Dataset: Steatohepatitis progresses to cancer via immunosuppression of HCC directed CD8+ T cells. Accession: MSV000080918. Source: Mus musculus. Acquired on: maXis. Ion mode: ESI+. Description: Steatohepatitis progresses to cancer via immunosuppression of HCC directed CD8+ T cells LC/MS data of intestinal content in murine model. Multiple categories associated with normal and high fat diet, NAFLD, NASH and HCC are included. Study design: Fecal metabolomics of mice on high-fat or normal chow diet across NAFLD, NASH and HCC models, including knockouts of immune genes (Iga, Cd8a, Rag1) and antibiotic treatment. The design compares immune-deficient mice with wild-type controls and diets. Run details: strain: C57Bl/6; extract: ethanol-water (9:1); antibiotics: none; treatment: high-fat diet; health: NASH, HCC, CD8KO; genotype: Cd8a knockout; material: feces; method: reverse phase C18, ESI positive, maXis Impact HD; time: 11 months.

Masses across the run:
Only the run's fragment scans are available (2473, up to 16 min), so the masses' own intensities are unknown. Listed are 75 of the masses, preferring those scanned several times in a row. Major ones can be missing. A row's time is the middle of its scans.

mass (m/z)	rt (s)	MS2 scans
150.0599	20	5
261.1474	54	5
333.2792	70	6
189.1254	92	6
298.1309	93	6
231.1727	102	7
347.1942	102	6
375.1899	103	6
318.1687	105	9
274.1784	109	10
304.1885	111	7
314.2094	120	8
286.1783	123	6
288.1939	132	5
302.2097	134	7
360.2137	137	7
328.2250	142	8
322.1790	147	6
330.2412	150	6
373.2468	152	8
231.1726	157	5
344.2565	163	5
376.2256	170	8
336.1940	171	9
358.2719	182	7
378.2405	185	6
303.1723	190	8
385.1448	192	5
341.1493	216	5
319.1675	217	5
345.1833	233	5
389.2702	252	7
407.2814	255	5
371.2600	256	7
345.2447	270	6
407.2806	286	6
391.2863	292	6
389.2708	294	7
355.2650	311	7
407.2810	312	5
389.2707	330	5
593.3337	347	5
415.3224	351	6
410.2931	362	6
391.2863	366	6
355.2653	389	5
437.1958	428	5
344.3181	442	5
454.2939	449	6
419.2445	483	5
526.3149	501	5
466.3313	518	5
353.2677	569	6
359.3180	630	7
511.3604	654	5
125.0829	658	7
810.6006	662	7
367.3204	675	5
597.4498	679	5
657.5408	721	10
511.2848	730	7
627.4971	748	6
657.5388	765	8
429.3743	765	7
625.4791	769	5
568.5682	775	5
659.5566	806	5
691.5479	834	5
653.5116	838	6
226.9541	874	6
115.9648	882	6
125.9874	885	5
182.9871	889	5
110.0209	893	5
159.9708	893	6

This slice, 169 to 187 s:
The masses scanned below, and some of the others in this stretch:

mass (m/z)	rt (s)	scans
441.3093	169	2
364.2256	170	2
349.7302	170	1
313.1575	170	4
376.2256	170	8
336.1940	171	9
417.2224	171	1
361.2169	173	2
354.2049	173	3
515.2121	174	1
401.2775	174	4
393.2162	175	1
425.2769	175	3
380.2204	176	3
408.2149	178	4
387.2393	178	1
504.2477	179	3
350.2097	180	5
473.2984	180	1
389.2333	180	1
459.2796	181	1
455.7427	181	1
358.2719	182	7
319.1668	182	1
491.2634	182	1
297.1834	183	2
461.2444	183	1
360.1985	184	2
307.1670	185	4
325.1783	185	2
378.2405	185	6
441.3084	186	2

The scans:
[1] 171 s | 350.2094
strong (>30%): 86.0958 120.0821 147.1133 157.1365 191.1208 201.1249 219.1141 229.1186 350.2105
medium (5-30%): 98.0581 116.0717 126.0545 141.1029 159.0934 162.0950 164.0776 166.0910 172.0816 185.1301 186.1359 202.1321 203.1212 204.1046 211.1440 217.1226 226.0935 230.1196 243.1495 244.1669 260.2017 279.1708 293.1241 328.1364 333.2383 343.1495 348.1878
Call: Likely formula C18H27N3O4 ([M+H]+, ion C18H28N3O4+). This scan alone may not settle the call. Estimated probability 0.76.
Possible structures for C18H27N3O4 [M+H]+ (probability):
- Phe-Ala-Ile, CCC(C)C(NC(=O)C(C)NC(=O)C(N)Cc1ccccc1)C(=O)O: 0.28
- Ala-Phe-Ile, CCC(C)C(NC(=O)C(Cc1ccccc1)NC(=O)C(C)N)C(=O)O: 0.15
- Ala-Phe-Leu, CC(C)CC(NC(=O)C(Cc1ccccc1)NC(=O)C(C)N)C(=O)O: 0.07
- Phe-Ile-Ala, CCC(C)C(NC(=O)C(N)Cc1ccccc1)C(=O)NC(C)C(=O)O: 0.03
- Phe-Ala-Leu, CC(C)CC(NC(=O)C(C)NC(=O)C(N)Cc1ccccc1)C(=O)O: 0.03
- none of these: 0.44
Fragment ions:
- m/z 350.2105 precursor
- m/z 279.1708 C15H23N2O3+ (C3H5NO lost)
- m/z 260.2017 C17H26NO+ (CH2N2O3 lost)
- m/z 243.1495 C15H19N2O+
- m/z 229.1186 C10H17N2O4+
- m/z 219.1141 C12H15N2O2+
- m/z 217.1226 C14H17O2+
- m/z 211.1440 C11H19N2O2+
- m/z 202.1321 C12H16N3+
- m/z 201.1249 C9H17N2O3+
- m/z 185.1301 C9H17N2O2+
- m/z 147.1133 C6H15N2O2+
- m/z 141.1029 C7H13N2O+
- m/z 126.0545 C6H8NO2+
- m/z 120.0821 C8H10N+
- m/z 116.0717 C5H10NO2+
- m/z 86.0958 C5H12N+

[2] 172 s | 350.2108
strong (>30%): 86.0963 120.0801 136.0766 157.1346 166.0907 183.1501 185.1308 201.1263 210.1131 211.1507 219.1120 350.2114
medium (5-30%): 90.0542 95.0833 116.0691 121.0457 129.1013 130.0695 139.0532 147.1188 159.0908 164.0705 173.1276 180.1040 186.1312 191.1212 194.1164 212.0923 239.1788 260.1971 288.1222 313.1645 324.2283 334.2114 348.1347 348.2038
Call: Likely formula C18H27N3O4 ([M+H]+, ion C18H28N3O4+). This scan alone may not settle the call. Estimated probability 0.73.
Possible structures for C18H27N3O4 [M+H]+ (probability):
- Phe-Ala-Ile, CCC(C)C(NC(=O)C(C)NC(=O)C(N)Cc1ccccc1)C(=O)O: 0.25
- Ala-Phe-Ile, CCC(C)C(NC(=O)C(Cc1ccccc1)NC(=O)C(C)N)C(=O)O: 0.14
- Ala-Phe-Leu, CC(C)CC(NC(=O)C(Cc1ccccc1)NC(=O)C(C)N)C(=O)O: 0.07
- Phe-Ile-Ala, CCC(C)C(NC(=O)C(N)Cc1ccccc1)C(=O)NC(C)C(=O)O: 0.03
- Phe-Ala-Leu, CC(C)CC(NC(=O)C(C)NC(=O)C(N)Cc1ccccc1)C(=O)O: 0.03
- none of these: 0.48
Fragment ions:
- m/z 350.2114 precursor
- m/z 219.1120 C12H15N2O2+
- m/z 212.0923 C10H14NO4+
- m/z 210.1131 C11H16NO3+
- m/z 201.1263 C14H17O+
- m/z 194.1164 C11H16NO2+
- m/z 185.1308 C14H17+
- m/z 183.1501 C10H19N2O+
- m/z 173.1276 C8H17N2O2+
- m/z 164.0705 C9H10NO2+
- m/z 159.0908 C10H11N2+
- m/z 157.1346 C8H17N2O+
- m/z 139.0532 C11H7+
- m/z 136.0766 C8H10NO+
- m/z 129.1013 C6H13N2O+
- m/z 120.0801 C8H10N+
- m/z 116.0691 C5H10NO2+
- m/z 90.0542 C3H8NO2+
- m/z 86.0963 C5H12N+

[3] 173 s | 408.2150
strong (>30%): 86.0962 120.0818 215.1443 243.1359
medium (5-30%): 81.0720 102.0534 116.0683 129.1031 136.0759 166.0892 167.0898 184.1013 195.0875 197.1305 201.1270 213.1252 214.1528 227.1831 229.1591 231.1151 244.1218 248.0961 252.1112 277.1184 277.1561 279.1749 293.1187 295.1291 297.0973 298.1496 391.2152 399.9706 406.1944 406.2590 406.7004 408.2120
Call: Likely formula C20H29N3O6 ([M+H]+, ion C20H30N3O6+). Estimated probability 0.75.
Possible structures for C20H29N3O6 [M+H]+ (probability):
- Glu-Ile-Phe, CCC(C)C(NC(=O)C(N)CCC(=O)O)C(=O)NC(Cc1ccccc1)C(=O)O: 0.14
- Leu-Glu-Phe, CC(C)CC(N)C(=O)NC(CCC(=O)O)C(=O)NC(Cc1ccccc1)C(=O)O: 0.11
- Ile-Glu-Phe, CCC(C)C(N)C(=O)NC(CCC(=O)O)C(=O)NC(Cc1ccccc1)C(=O)O: 0.06
- Glu-Leu-Phe, CC(C)CC(NC(=O)C(N)CCC(=O)O)C(=O)NC(Cc1ccccc1)C(=O)O: 0.05
- CCC(C)C(NC(=O)CCC(N)C(=O)O)C(=O)NC(Cc1ccccc1)C(=O)O: 0.03
- none of these: 0.61
Fragment ions:
- m/z 408.2120 precursor
- m/z 295.1291 C14H19N2O5+
- m/z 293.1187 C19H17O3+
- m/z 277.1561 C15H21N2O3+
- m/z 277.1184 C14H17N2O4+
- m/z 229.1591 C16H21O+
- m/z 215.1443 C15H19O+
- m/z 214.1528 C10H20N3O2+
- m/z 201.1270 C14H17O+
- m/z 195.0875 C7H15O6+
- m/z 136.0759 C8H10NO+
- m/z 129.1031 C6H13N2O+
- m/z 120.0818 C8H10N+
- m/z 102.0534 C4H8NO2+
- m/z 86.0962 C5H12N+

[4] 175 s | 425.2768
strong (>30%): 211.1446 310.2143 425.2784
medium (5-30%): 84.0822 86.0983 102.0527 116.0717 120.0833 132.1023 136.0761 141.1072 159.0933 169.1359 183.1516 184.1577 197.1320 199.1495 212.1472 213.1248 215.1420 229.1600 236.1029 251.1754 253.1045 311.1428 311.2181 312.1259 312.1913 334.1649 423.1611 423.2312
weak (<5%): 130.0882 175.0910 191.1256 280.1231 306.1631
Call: Likely formula C21H36N4O5 ([M+H]+, ion C21H37N4O5+). Estimated probability 0.94.
Possible structures for C21H36N4O5 [M+H]+ (probability):
- CC(C)CC(N)C(=O)N1CCCC1C(=O)NC(C(=O)N1CCCC1C(=O)O)C(C)C (in silico): 0.07
- CCC(C)C(N)C(=O)N1CCCC1C(=O)NC(C(=O)N1CCCC1C(=O)O)C(C)C (in silico): 0.05
- none of these: 0.88
Fragment ions:
- m/z 425.2784 precursor
- m/z 312.1913 C15H26N3O4+
- m/z 310.2143 C16H28N3O3+
- m/z 253.1045 C13H17O5+
- m/z 251.1754 C14H23N2O2+
- m/z 236.1029 C11H14N3O3+
- m/z 229.1600 C16H21O+
- m/z 215.1420 C15H19O+
- m/z 213.1248 C10H17N2O3+
- m/z 211.1446 C11H19N2O2+
- m/z 199.1495 C15H19+
- m/z 197.1320 C15H17+
- m/z 159.0933 C10H11N2+
- m/z 136.0761 C8H10NO+
- m/z 132.1023 C6H14NO2+
- m/z 116.0717 C5H10NO2+
- m/z 84.0822 C5H10N+

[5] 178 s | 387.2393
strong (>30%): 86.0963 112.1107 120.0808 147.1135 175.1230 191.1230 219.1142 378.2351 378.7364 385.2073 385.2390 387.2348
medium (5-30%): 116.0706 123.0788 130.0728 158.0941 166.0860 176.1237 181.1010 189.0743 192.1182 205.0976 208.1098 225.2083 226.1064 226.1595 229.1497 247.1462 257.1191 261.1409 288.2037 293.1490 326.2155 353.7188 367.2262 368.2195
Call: Low-mass fragments fit 116.0706 C5H10NO2+, 112.1107 C7H14N+, 86.0963 C5H12N+. Commonly read as 86.0963 (leucine or isoleucine immonium), though other structures fit.

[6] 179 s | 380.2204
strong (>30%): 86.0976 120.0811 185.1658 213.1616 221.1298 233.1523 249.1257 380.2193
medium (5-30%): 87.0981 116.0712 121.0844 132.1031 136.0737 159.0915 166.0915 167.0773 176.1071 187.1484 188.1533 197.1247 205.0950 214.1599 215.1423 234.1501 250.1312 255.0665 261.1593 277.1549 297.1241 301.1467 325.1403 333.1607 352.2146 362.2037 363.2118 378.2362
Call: Tentatively Phe-Leu-Thr, CC(C)CC(NC(=O)C(N)Cc1ccccc1)C(=O)NC(C(=O)O)C(C)O or a related isomer (C19H29N3O5, [M+H]+). Estimated probability 0.50.
Fragment ions:
- m/z 380.2193 precursor
- m/z 362.2037 C19H28N3O4+ (H2O lost)
- m/z 277.1549 C15H21N2O3+
- m/z 261.1593 C15H21N2O2+
- m/z 234.1501 C14H20NO2+
- m/z 233.1523 C15H21O2+
- m/z 221.1298 C12H17N2O2+
- m/z 215.1423 C15H19O+
- m/z 214.1599 C15H20N+
- m/z 187.1484 C14H19+
- m/z 185.1658 C10H21N2O+
- m/z 176.1071 C11H14NO+
- m/z 159.0915 C10H11N2+
- m/z 132.1031 C6H14NO2+
- m/z 120.0811 C8H10N+
- m/z 116.0712 C5H10NO2+
- m/z 86.0976 C5H12N+

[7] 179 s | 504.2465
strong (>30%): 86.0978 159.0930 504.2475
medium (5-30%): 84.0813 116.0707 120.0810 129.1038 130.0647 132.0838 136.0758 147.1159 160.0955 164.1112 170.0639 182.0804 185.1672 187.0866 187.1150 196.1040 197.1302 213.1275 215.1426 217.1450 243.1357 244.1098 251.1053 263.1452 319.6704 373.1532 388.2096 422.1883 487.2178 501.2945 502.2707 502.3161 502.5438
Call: Neutral losses: NH3 to 487.2178. Low-mass fragments fit 129.1038 C6H13N2O+, 120.0810 C8H10N+, 116.0707 C5H10NO2+, 86.0978 C5H12N+, 84.0813 C5H10N+. Commonly read as 120.0810 (phenylalanine immonium), 86.0978 (leucine or isoleucine immonium), 84.0813 (lysine or pipecolate immonium), though other structures fit.

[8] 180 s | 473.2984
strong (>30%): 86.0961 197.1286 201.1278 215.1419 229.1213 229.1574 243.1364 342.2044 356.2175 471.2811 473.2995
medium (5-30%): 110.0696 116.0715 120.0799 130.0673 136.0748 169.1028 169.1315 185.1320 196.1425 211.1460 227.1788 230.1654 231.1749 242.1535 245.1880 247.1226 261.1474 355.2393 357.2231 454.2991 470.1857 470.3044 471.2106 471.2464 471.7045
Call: Ion formula probably C22H41N4O7+. This scan alone may not settle the call. Estimated probability 0.72.
Fragment ions:
- m/z 473.2995 precursor
- m/z 356.2175 C17H30N3O5+
- m/z 247.1226 C17H15N2+
- m/z 242.1535 C16H20NO+
- m/z 231.1749 C16H23O+
- m/z 230.1654 C14H20N3+
- m/z 229.1574 C16H21O+
- m/z 229.1213 C15H17O2+
- m/z 227.1788 C17H23+
- m/z 215.1419 C15H19O+
- m/z 201.1278 C14H17O+
- m/z 197.1286 C10H17N2O2+
- m/z 196.1425 C10H18N3O+
- m/z 185.1320 C14H17+
- m/z 169.1028 C13H13+
- m/z 136.0748 C8H10NO+
- m/z 120.0799 C8H10N+
- m/z 116.0715 C5H10NO2+
- m/z 110.0696 C5H8N3+
- m/z 86.0961 C5H12N+

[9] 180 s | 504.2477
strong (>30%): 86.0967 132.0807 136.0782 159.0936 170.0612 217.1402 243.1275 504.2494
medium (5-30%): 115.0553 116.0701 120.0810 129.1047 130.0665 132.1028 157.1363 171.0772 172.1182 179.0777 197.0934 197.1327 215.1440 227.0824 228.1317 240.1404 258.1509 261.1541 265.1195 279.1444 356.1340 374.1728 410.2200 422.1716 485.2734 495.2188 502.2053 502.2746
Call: Low-mass fragments fit 120.0810 C8H10N+, 116.0701 C5H10NO2+, 86.0967 C5H12N+. Commonly read as 120.0810 (phenylalanine immonium), 86.0967 (leucine or isoleucine immonium), though other structures fit.

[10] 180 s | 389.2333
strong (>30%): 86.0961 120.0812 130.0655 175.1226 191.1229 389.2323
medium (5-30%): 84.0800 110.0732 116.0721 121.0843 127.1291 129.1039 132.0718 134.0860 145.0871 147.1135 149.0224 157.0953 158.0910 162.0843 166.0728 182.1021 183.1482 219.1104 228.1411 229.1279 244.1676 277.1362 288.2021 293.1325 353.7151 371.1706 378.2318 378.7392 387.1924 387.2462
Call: Low-mass fragments fit 130.0655 C9H8N+, 129.1039 C6H13N2O+, 120.0812 C8H10N+, 116.0721 C5H10NO2+, 86.0961 C5H12N+, 84.0800 C5H10N+. Commonly read as 130.0655 (indole methylene), 120.0812 (phenylalanine immonium), 86.0961 (leucine or isoleucine immonium), though other structures fit.

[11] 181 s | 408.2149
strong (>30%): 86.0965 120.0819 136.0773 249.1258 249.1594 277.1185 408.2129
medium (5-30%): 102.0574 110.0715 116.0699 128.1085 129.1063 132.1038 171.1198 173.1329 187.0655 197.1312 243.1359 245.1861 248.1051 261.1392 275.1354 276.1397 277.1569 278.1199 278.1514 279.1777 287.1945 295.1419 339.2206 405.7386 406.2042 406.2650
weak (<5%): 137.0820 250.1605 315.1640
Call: Tentatively Phe-Leu-Glu, CC(C)CC(NC(=O)C(N)Cc1ccccc1)C(=O)NC(CCC(=O)O)C(=O)O or a related isomer (C20H29N3O6, [M+H]+). Estimated probability 0.51.
Fragment ions:
- m/z 408.2129 precursor
- m/z 295.1419 C18H19N2O2+
- m/z 287.1945 C14H27N2O4+
- m/z 277.1185 C14H17N2O4+
- m/z 276.1397 C19H18NO+
- m/z 261.1392 C18H17N2+
- m/z 249.1594 C14H21N2O2+
- m/z 245.1861 C12H25N2O3+
- m/z 197.1312 C15H17+
- m/z 173.1329 C13H17+
- m/z 136.0773 C8H10NO+
- m/z 128.1085 C7H14NO+
- m/z 120.0819 C8H10N+
- m/z 116.0699 C5H10NO2+
- m/z 110.0715 C5H8N3+
- m/z 86.0965 C5H12N+

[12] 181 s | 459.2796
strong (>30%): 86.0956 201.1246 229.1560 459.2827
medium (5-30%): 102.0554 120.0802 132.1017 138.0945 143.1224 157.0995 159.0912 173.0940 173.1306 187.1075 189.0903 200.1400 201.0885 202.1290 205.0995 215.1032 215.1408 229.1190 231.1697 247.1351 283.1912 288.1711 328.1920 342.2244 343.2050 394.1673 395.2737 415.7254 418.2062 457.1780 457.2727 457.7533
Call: Ion formula probably C21H39N4O7+. This scan alone may not settle the call. Estimated probability 0.65.
Fragment ions:
- m/z 459.2827 precursor
- m/z 343.2050 C20H27N2O3+
- m/z 328.1920 C20H26NO3+
- m/z 283.1912 C16H27O4+
- m/z 231.1697 C11H23N2O3+
- m/z 229.1190 C10H17N2O4+
- m/z 215.1032 C9H15N2O4+
- m/z 205.0995 C16H13+
- m/z 201.1246 C9H17N2O3+
- m/z 201.0885 C8H13N2O4+
- m/z 200.1400 C9H18N3O2+
- m/z 189.0903 C12H13O2+
- m/z 187.1075 C8H15N2O3+
- m/z 173.1306 C13H17+
- m/z 159.0912 C10H11N2+
- m/z 157.0995 C12H13+
- m/z 132.1017 C6H14NO2+
- m/z 120.0802 C8H10N+
- m/z 102.0554 C4H8NO2+
- m/z 86.0956 C5H12N+

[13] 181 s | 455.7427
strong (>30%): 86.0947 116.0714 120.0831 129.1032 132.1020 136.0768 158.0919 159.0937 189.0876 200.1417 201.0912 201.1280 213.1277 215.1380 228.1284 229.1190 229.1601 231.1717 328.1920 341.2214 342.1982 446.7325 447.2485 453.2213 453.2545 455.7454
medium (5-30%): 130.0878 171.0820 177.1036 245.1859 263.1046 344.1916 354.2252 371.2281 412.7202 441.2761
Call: Low-mass fragments fit 130.0878 C6H12NO2+, 116.0714 C5H10NO2+, 86.0947 C5H12N+. Commonly read as 86.0947 (leucine or isoleucine immonium), though other structures fit.

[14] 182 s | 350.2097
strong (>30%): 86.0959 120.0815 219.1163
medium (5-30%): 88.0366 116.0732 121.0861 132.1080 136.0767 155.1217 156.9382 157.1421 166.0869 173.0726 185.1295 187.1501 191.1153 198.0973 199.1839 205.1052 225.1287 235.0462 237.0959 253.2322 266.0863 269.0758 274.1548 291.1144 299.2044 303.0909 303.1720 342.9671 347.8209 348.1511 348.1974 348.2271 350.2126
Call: Likely formula C18H27N3O4 ([M+H]+, ion C18H28N3O4+). This scan alone may not settle the call. Estimated probability 0.73.
Possible structures for C18H27N3O4 [M+H]+ (probability):
- Ala-Leu-Phe, CC(C)CC(NC(=O)C(C)N)C(=O)NC(Cc1ccccc1)C(=O)O: 0.10
- Leu-Ala-Phe, CC(C)CC(N)C(=O)NC(C)C(=O)NC(Cc1ccccc1)C(=O)O: 0.08
- Ile-Ala-Phe, CCC(C)C(N)C(=O)NC(C)C(=O)NC(Cc1ccccc1)C(=O)O: 0.05
- Ala-Phe-Leu, CC(C)CC(NC(=O)C(Cc1ccccc1)NC(=O)C(C)N)C(=O)O: 0.05
- CC(C)CC(NC(=O)CCN)C(=O)NC(Cc1ccccc1)C(=O)O: 0.04
- none of these: 0.68
Fragment ions:
- m/z 303.1720 C17H23N2O3+ (CH5NO lost)
- m/z 274.1548 C15H20N3O2+ (C3H8O2 lost)
- m/z 225.1287 C16H17O+
- m/z 219.1163 C17H15+
- m/z 185.1295 C9H17N2O2+
- m/z 173.0726 C10H9N2O+
- m/z 166.0869 C9H12NO2+
- m/z 136.0767 C8H10NO+
- m/z 120.0815 C8H10N+
- m/z 86.0959 C5H12N+

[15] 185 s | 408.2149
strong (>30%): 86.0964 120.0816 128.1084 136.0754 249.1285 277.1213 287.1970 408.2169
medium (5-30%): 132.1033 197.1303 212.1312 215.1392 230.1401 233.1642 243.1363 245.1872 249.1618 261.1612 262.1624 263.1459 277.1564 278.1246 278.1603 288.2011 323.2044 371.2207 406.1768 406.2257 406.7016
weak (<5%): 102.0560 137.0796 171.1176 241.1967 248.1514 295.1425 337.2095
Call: Likely formula C20H29N3O6 ([M+H]+, ion C20H30N3O6+). This scan alone may not settle the call. Estimated probability 0.70.
Possible structures for C20H29N3O6 [M+H]+ (probability):
- Phe-Glu-Ile, CCC(C)C(NC(=O)C(CCC(=O)O)NC(=O)C(N)Cc1ccccc1)C(=O)O: 0.10
- Phe-Glu-Leu, CC(C)CC(NC(=O)C(CCC(=O)O)NC(=O)C(N)Cc1ccccc1)C(=O)O: 0.07
- Glu-Phe-Leu, CC(C)CC(NC(=O)C(Cc1ccccc1)NC(=O)C(N)CCC(=O)O)C(=O)O: 0.03
- none of these: 0.80
Fragment ions:
- m/z 408.2169 precursor
- m/z 337.2095 C18H29N2O4+ (C2HNO2 lost)
- m/z 287.1970 C14H27N2O4+
- m/z 277.1564 C15H21N2O3+
- m/z 277.1213 C19H17O2+
- m/z 263.1459 C12H23O6+
- m/z 261.1612 C15H21N2O2+
- m/z 249.1285 C18H17O+
- m/z 233.1642 C14H21N2O+
- m/z 230.1401 C11H20NO4+
- m/z 215.1392 C10H19N2O3+
- m/z 136.0754 C8H10NO+
- m/z 132.1033 C6H14NO2+
- m/z 128.1084 C7H14NO+
- m/z 120.0816 C8H10N+
- m/z 102.0560 C4H8NO2+
- m/z 86.0964 C5H12N+

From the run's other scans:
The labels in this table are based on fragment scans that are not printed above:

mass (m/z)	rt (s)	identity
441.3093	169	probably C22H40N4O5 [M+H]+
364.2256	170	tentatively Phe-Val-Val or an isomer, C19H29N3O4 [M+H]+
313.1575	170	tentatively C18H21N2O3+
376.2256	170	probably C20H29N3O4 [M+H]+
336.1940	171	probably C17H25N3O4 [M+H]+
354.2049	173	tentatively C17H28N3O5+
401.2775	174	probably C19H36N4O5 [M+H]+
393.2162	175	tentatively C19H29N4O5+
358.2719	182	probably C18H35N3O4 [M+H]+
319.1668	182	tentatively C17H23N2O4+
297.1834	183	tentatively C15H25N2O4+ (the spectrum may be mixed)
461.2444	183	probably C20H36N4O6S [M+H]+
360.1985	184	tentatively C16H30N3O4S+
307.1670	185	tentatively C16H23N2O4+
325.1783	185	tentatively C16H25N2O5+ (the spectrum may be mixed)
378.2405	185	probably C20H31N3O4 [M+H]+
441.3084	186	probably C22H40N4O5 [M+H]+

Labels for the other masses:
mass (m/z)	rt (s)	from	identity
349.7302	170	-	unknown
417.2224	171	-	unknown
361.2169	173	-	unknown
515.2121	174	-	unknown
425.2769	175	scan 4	probably C21H36N4O5 [M+H]+
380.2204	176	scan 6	tentatively Phe-Leu-Thr or an isomer, C19H29N3O5 [M+H]+
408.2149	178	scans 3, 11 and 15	tentatively Phe-Leu-Glu or an isomer, C20H29N3O6 [M+H]+
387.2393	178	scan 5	unknown
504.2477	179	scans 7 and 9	unknown
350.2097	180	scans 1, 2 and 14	probably C18H27N3O4 [M+H]+
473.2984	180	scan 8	tentatively C22H41N4O7+
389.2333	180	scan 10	unknown
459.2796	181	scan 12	tentatively C21H39N4O7+
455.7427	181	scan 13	unknown
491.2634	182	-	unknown